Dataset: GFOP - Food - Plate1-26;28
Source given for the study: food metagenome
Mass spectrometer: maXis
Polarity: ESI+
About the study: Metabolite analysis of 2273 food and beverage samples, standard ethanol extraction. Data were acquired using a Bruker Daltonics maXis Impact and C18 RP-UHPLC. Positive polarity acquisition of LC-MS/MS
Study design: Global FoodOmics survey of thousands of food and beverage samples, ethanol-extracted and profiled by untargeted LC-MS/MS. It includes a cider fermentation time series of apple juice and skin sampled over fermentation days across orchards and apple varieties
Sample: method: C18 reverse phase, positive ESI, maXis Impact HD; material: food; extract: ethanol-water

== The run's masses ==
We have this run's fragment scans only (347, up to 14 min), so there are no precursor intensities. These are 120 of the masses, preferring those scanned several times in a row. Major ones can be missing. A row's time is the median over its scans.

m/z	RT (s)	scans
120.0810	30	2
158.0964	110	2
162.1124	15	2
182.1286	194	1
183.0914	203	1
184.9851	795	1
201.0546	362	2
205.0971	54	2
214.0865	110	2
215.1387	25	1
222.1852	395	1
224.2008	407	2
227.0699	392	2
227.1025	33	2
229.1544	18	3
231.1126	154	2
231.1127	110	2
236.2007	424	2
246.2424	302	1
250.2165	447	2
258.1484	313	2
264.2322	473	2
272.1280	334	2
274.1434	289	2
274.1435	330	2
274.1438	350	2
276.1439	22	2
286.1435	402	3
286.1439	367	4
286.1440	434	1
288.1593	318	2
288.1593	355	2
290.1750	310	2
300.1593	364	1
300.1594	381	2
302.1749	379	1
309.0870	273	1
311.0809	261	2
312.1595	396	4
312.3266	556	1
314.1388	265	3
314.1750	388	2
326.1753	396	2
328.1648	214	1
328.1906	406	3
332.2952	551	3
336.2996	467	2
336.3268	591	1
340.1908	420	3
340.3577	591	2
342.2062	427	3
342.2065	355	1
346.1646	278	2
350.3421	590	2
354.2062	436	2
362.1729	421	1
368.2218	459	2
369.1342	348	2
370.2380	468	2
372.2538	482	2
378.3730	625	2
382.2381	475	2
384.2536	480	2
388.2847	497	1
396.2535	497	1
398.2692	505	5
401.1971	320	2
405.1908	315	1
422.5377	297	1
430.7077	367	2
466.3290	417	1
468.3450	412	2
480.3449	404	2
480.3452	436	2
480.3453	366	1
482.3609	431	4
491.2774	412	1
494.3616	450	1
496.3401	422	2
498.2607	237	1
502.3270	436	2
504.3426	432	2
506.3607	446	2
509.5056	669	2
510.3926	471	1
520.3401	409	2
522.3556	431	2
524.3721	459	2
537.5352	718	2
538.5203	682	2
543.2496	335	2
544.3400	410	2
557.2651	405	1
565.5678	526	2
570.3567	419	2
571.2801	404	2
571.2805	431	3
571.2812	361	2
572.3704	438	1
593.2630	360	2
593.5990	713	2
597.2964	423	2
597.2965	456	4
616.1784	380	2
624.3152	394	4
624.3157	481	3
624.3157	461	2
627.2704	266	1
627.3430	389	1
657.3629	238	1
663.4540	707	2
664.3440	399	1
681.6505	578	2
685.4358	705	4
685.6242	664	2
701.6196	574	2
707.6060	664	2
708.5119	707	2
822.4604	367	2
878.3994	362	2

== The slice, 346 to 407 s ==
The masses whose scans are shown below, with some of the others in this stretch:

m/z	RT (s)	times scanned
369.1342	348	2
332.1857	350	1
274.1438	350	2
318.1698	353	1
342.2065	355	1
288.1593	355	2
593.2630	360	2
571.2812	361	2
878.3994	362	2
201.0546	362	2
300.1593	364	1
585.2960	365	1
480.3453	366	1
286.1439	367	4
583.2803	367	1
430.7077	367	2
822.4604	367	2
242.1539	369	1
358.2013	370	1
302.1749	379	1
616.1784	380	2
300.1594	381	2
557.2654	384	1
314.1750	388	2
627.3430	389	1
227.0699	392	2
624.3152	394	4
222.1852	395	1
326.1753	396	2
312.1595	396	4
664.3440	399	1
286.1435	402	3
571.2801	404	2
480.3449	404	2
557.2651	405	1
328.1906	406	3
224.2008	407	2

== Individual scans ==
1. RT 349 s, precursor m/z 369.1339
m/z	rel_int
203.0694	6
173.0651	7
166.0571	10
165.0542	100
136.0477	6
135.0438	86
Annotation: Tentatively curcumin, COc1cc(C=CC(=O)CC(=O)C=Cc2ccc(O)c(OC)c2)ccc1O (C21H20O6, [M+H]+). This scan alone may not settle the call.
Assigned peaks: m/z 165.0542 C9H9O3+; m/z 135.0438 C8H7O2+
Possible structures for C21H20O6 [M+H]+ (probability): curcumin, COc1cc(C=CC(=O)CC(=O)C=Cc2ccc(O)c(OC)c2)ccc1O 0.64; other 0.36

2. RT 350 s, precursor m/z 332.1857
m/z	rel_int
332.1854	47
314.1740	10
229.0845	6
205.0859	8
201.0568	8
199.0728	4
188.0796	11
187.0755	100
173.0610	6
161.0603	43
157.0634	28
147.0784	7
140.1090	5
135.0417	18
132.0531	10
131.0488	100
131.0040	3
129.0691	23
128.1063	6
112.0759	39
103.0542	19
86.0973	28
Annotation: Ion formula C19H26NO4+; adduct and structure open. Class: Benzodioxoles.
Assigned peaks: m/z 332.1854 precursor; m/z 314.1740 C19H24NO3+ loss of H2O; m/z 205.0859 C12H13O3+; m/z 187.0755 C12H11O2+; m/z 161.0603 C10H9O2+; m/z 131.0488 C9H7O+; m/z 129.0691 C10H9+; m/z 128.1063 C7H14NO+; m/z 112.0759 C6H10NO+; m/z 103.0542 C8H7+; m/z 86.0973 C5H12N+

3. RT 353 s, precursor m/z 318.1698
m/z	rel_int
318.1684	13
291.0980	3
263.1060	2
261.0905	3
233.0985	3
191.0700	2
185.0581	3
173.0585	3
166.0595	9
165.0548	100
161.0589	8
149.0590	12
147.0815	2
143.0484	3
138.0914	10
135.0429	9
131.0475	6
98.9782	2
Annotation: Ion formula C18H24NO4+; adduct and structure open.
Assigned peaks: m/z 318.1684 precursor; m/z 165.0548 C9H9O3+; m/z 161.0589 C10H9O2+; m/z 149.0590 C9H9O2+; m/z 138.0914 C8H12NO+

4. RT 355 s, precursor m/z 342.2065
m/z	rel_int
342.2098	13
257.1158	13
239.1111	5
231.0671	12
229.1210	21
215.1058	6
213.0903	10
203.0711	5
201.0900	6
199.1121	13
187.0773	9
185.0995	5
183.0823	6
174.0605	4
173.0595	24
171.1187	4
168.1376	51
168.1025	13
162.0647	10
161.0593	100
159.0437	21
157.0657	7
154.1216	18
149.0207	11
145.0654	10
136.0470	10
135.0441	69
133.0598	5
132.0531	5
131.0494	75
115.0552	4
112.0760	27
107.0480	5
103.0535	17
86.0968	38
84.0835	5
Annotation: Ion formula C21H28NO3+; adduct and structure open. Class: Benzodioxoles.
Assigned peaks: m/z 342.2098 precursor; m/z 213.0903 C14H13O2+; m/z 203.0711 C12H11O3+; m/z 199.1121 C14H15O+; m/z 173.0595 C11H9O2+; m/z 168.1376 C10H18NO+; m/z 168.1025 C9H14NO2+; m/z 161.0593 C10H9O2+; m/z 159.0437 C10H7O2+; m/z 157.0657 C11H9O+; m/z 145.0654 C10H9O+; m/z 135.0441 C8H7O2+; m/z 131.0494 C9H7O+; m/z 115.0552 C9H7+; m/z 112.0760 C6H10NO+; m/z 103.0535 C8H7+; m/z 86.0968 C5H12N+

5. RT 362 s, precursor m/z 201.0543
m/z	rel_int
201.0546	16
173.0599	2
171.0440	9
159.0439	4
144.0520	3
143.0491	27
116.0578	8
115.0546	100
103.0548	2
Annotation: Ion formula C12H9O3+; adduct and structure open. Class: Benzodioxoles.
Assigned peaks: m/z 201.0546 precursor; m/z 171.0440 C11H7O2+ loss of CH2O; m/z 143.0491 C10H7O+ loss of C2H2O2; m/z 115.0546 C9H7+ loss of C3H2O3

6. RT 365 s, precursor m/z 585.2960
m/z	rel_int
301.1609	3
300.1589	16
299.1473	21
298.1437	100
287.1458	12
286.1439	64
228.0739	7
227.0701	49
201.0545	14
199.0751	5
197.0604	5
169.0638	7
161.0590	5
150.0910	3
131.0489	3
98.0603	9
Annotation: Ion formula C35H41N2O6+; adduct and structure open. Class: Benzodioxoles.
Assigned peaks: m/z 300.1589 C18H22NO3+; m/z 298.1437 C18H20NO3+; m/z 286.1439 C17H20NO3+; m/z 227.0701 C14H11O3+; m/z 201.0545 C12H9O3+; m/z 199.0751 C13H11O2+; m/z 197.0604 C13H9O2+; m/z 161.0590 C10H9O2+; m/z 98.0603 C5H8NO+

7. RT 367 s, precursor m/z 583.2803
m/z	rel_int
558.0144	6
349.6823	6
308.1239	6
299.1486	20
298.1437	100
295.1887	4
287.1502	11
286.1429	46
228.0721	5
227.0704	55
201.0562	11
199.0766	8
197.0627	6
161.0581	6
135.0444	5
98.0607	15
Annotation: Likely formula C35H38N2O6 ([M+H]+, ion C35H39N2O6+).
Assigned peaks: m/z 298.1437 C18H20NO3+; m/z 287.1502 C14H23O6+; m/z 286.1429 C17H20NO3+; m/z 227.0704 C14H11O3+; m/z 135.0444 C8H7O2+; m/z 98.0607 C5H8NO+
Possible structures for C35H38N2O6 [M+H]+ (probability): O=C(C=CC1C(c2ccc3c(c2)OCO3)C(C=CC=CC(=O)N2CCCC2)C1c1ccc2c(c1)OCO2)N1CCCCC1 (in silico) 0.19; other 0.81

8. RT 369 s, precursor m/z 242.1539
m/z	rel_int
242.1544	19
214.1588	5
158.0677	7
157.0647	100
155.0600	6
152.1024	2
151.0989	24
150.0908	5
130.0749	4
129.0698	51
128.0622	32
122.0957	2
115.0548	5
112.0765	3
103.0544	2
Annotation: Ion formula C16H20NO+; adduct and structure open. Class: Piperidines.
Assigned peaks: m/z 242.1544 precursor; m/z 214.1588 C15H20N+ loss of CO; m/z 157.0647 C11H9O+ loss of C5H11N; m/z 151.0989 C9H13NO+•; m/z 150.0908 C9H12NO+ loss of C7H8; m/z 129.0698 C10H9+; m/z 128.0622 C10H8+•; m/z 115.0548 C9H7+

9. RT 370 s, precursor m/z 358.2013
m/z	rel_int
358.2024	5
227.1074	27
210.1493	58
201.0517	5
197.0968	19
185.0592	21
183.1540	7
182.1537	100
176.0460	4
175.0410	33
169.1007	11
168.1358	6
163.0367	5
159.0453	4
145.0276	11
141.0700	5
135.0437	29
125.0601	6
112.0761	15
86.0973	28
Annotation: Ion formula C21H28NO4+; adduct and structure open. Class: Benzodioxoles.
Assigned peaks: m/z 358.2024 precursor; m/z 227.1074 C15H15O2+; m/z 210.1493 C12H20NO2+; m/z 197.0968 C14H13O+; m/z 185.0592 C12H9O2+; m/z 182.1537 C11H20NO+; m/z 169.1007 C13H13+; m/z 145.0276 C9H5O2+; m/z 141.0700 C11H9+; m/z 135.0437 C8H7O2+; m/z 125.0601 C7H9O2+; m/z 112.0761 C6H10NO+; m/z 86.0973 C5H12N+

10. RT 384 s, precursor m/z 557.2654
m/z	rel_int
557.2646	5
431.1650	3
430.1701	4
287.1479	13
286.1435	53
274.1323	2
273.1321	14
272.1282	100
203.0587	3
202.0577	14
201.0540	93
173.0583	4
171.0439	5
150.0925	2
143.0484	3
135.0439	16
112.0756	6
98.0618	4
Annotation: Likely formula C33H36N2O6 ([M+H]+, ion C33H37N2O6+). Class: Benzodioxoles.
Assigned peaks: m/z 557.2646 precursor; m/z 286.1435 C17H20NO3+; m/z 272.1282 C16H18NO3+; m/z 201.0540 C12H9O3+; m/z 171.0439 C11H7O2+; m/z 135.0439 C8H7O2+; m/z 112.0756 C6H10NO+
Possible structures for C33H36N2O6 [M+H]+ (probability): O=C(C=CC1C(c2ccc3c(c2)OCO3)C(C=CC(=O)N2CCCC2)C1c1ccc2c(c1)OCO2)N1CCCCC1 (in silico) 0.14; Dipiperamide C, O=C(C1C(C=Cc2ccc3c(c2)OCO3)C(C=Cc2ccc3c(c2)OCO3)C1C(=O)N1CCCC1)N1CCCCC1 0.06; O=C(C1C=CC(c2ccc3c(c2)OCO3)C(C(=O)N2CCCC2)C1C=Cc1ccc2c(c1)OCO2)N1CCCCC1 (in silico) 0.03; other 0.77

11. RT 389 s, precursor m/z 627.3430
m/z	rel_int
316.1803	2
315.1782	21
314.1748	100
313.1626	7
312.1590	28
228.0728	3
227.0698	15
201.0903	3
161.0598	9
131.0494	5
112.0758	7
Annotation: Ion formula C38H47N2O6+; adduct and structure open. Class: Benzodioxoles.
Assigned peaks: m/z 314.1748 C19H24NO3+; m/z 312.1590 C19H22NO3+; m/z 227.0698 C14H11O3+; m/z 161.0598 C10H9O2+; m/z 131.0494 C9H7O+; m/z 112.0758 C6H10NO+

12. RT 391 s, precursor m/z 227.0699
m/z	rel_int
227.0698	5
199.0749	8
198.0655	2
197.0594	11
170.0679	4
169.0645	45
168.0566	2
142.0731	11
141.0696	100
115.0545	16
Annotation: Ion formula C14H11O3+; adduct and structure open.
Assigned peaks: m/z 227.0698 precursor; m/z 199.0749 C13H11O2+ loss of CO; m/z 197.0594 C13H9O2+ loss of CH2O; m/z 169.0645 C12H9O+ loss of C2H2O2; m/z 141.0696 C11H9+ loss of C3H2O3; m/z 115.0545 C9H7+

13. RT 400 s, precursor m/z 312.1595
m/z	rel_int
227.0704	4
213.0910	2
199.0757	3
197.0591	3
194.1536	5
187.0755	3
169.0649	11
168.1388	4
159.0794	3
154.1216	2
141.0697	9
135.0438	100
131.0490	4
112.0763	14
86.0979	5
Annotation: Level 3: related to the [M+H]+ ion of piperettine, O=C(CCCCC=Cc1ccc2c(c1)OCO2)N1CCCCC1, with -H4 (-4.0313 Da). Formula C19H21NO3, [M+H]+. Suggests four fewer hydrogens (two more double bonds or rings). Treat the relationship as a lead only.
Assigned peaks: m/z 227.0704 C14H11O3+ loss of C5H11N; m/z 199.0757 C13H11O2+; m/z 187.0755 C12H11O2+; m/z 169.0649 C12H9O+; m/z 135.0438 C8H7O2+; m/z 131.0490 C9H7O+; m/z 112.0763 C6H10NO+

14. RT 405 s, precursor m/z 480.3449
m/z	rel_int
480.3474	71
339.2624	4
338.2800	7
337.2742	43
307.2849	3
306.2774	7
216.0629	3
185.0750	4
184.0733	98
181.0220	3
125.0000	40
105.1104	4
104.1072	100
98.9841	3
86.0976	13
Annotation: Likely formula C24H50NO6P ([M+H]+, ion C24H51NO6P+). Class: Glycerophospholipids.
Assigned peaks: m/z 480.3474 precursor; m/z 337.2742 C21H37O3+; m/z 184.0733 C5H15NO4P+; m/z 125.0000 C2H6O4P+; m/z 104.1072 C5H14NO+

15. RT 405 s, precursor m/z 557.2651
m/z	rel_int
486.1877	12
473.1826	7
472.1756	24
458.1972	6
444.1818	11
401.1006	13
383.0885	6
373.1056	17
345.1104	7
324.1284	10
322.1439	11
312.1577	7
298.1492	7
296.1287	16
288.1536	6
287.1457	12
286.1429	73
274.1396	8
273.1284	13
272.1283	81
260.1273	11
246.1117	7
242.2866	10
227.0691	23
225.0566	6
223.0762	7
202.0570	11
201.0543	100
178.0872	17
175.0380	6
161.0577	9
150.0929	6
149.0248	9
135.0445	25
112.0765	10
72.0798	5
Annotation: Likely formula C33H36N2O6 ([M+H]+, ion C33H37N2O6+). Class: Benzodioxoles.
Assigned peaks: m/z 472.1756 C28H26NO6+ loss of C5H11N; m/z 458.1972 C28H28NO5+ loss of C5H9NO; m/z 444.1818 C27H26NO5+; m/z 401.1006 C24H17O6+; m/z 322.1439 C20H20NO3+; m/z 296.1287 C18H18NO3+; m/z 286.1429 C17H20NO3+; m/z 273.1284 C20H17O+; m/z 272.1283 C16H18NO3+; m/z 260.1273 C15H18NO3+; m/z 246.1117 C14H16NO3+; m/z 223.0762 C15H11O2+; m/z 201.0543 C12H9O3+; m/z 178.0872 C10H12NO2+; m/z 135.0445 C8H7O2+; m/z 112.0765 C6H10NO+
Possible structures for C33H36N2O6 [M+H]+ (probability): O=C(C=CC1C(c2ccc3c(c2)OCO3)C(C=CC(=O)N2CCCC2)C1c1ccc2c(c1)OCO2)N1CCCCC1 (in silico) 0.14; Dipiperamide C, O=C(C1C(C=Cc2ccc3c(c2)OCO3)C(C=Cc2ccc3c(c2)OCO3)C1C(=O)N1CCCC1)N1CCCCC1 0.06; O=C(C1C=CC(c2ccc3c(c2)OCO3)C(C(=O)N2CCCC2)C1C=Cc1ccc2c(c1)OCO2)N1CCCCC1 (in silico) 0.03; other 0.77

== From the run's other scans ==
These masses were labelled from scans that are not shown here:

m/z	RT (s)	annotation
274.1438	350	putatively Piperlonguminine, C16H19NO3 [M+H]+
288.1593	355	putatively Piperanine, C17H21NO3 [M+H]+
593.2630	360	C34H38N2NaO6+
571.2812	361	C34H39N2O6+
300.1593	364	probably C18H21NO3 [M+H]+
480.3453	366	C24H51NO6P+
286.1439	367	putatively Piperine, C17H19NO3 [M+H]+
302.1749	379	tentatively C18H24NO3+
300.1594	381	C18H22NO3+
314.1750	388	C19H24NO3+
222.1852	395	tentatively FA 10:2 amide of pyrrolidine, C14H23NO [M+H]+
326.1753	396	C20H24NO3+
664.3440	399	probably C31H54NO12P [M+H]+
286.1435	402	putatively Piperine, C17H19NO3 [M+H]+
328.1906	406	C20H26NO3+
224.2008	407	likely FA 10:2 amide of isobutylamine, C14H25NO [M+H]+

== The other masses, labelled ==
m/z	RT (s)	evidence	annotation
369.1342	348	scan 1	tentatively curcumin, C21H20O6 [M+H]+
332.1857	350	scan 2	C19H26NO4+
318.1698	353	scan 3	C18H24NO4+
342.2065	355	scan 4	C21H28NO3+
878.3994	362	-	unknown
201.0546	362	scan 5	C12H9O3+
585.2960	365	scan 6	C35H41N2O6+
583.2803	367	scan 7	probably C35H38N2O6 [M+H]+
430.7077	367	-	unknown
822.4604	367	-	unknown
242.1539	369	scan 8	C16H20NO+
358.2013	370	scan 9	C21H28NO4+
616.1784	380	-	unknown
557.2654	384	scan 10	probably C33H36N2O6 [M+H]+
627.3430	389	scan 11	C38H47N2O6+
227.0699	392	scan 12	C14H11O3+
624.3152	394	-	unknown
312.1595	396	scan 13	probably C19H21NO3 [M+H]+
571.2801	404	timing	probably [2M+H]+ of the molecule that gives 286.1435 (putatively Piperine)
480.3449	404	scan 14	probably C24H50NO6P [M+H]+
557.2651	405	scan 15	probably C33H36N2O6 [M+H]+

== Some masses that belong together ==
- At 402 s, 2 masses probably come from one molecule, putatively Piperine (C17H19NO3): 286.1435 [M+H]+ and 571.2801 [2M+H]+.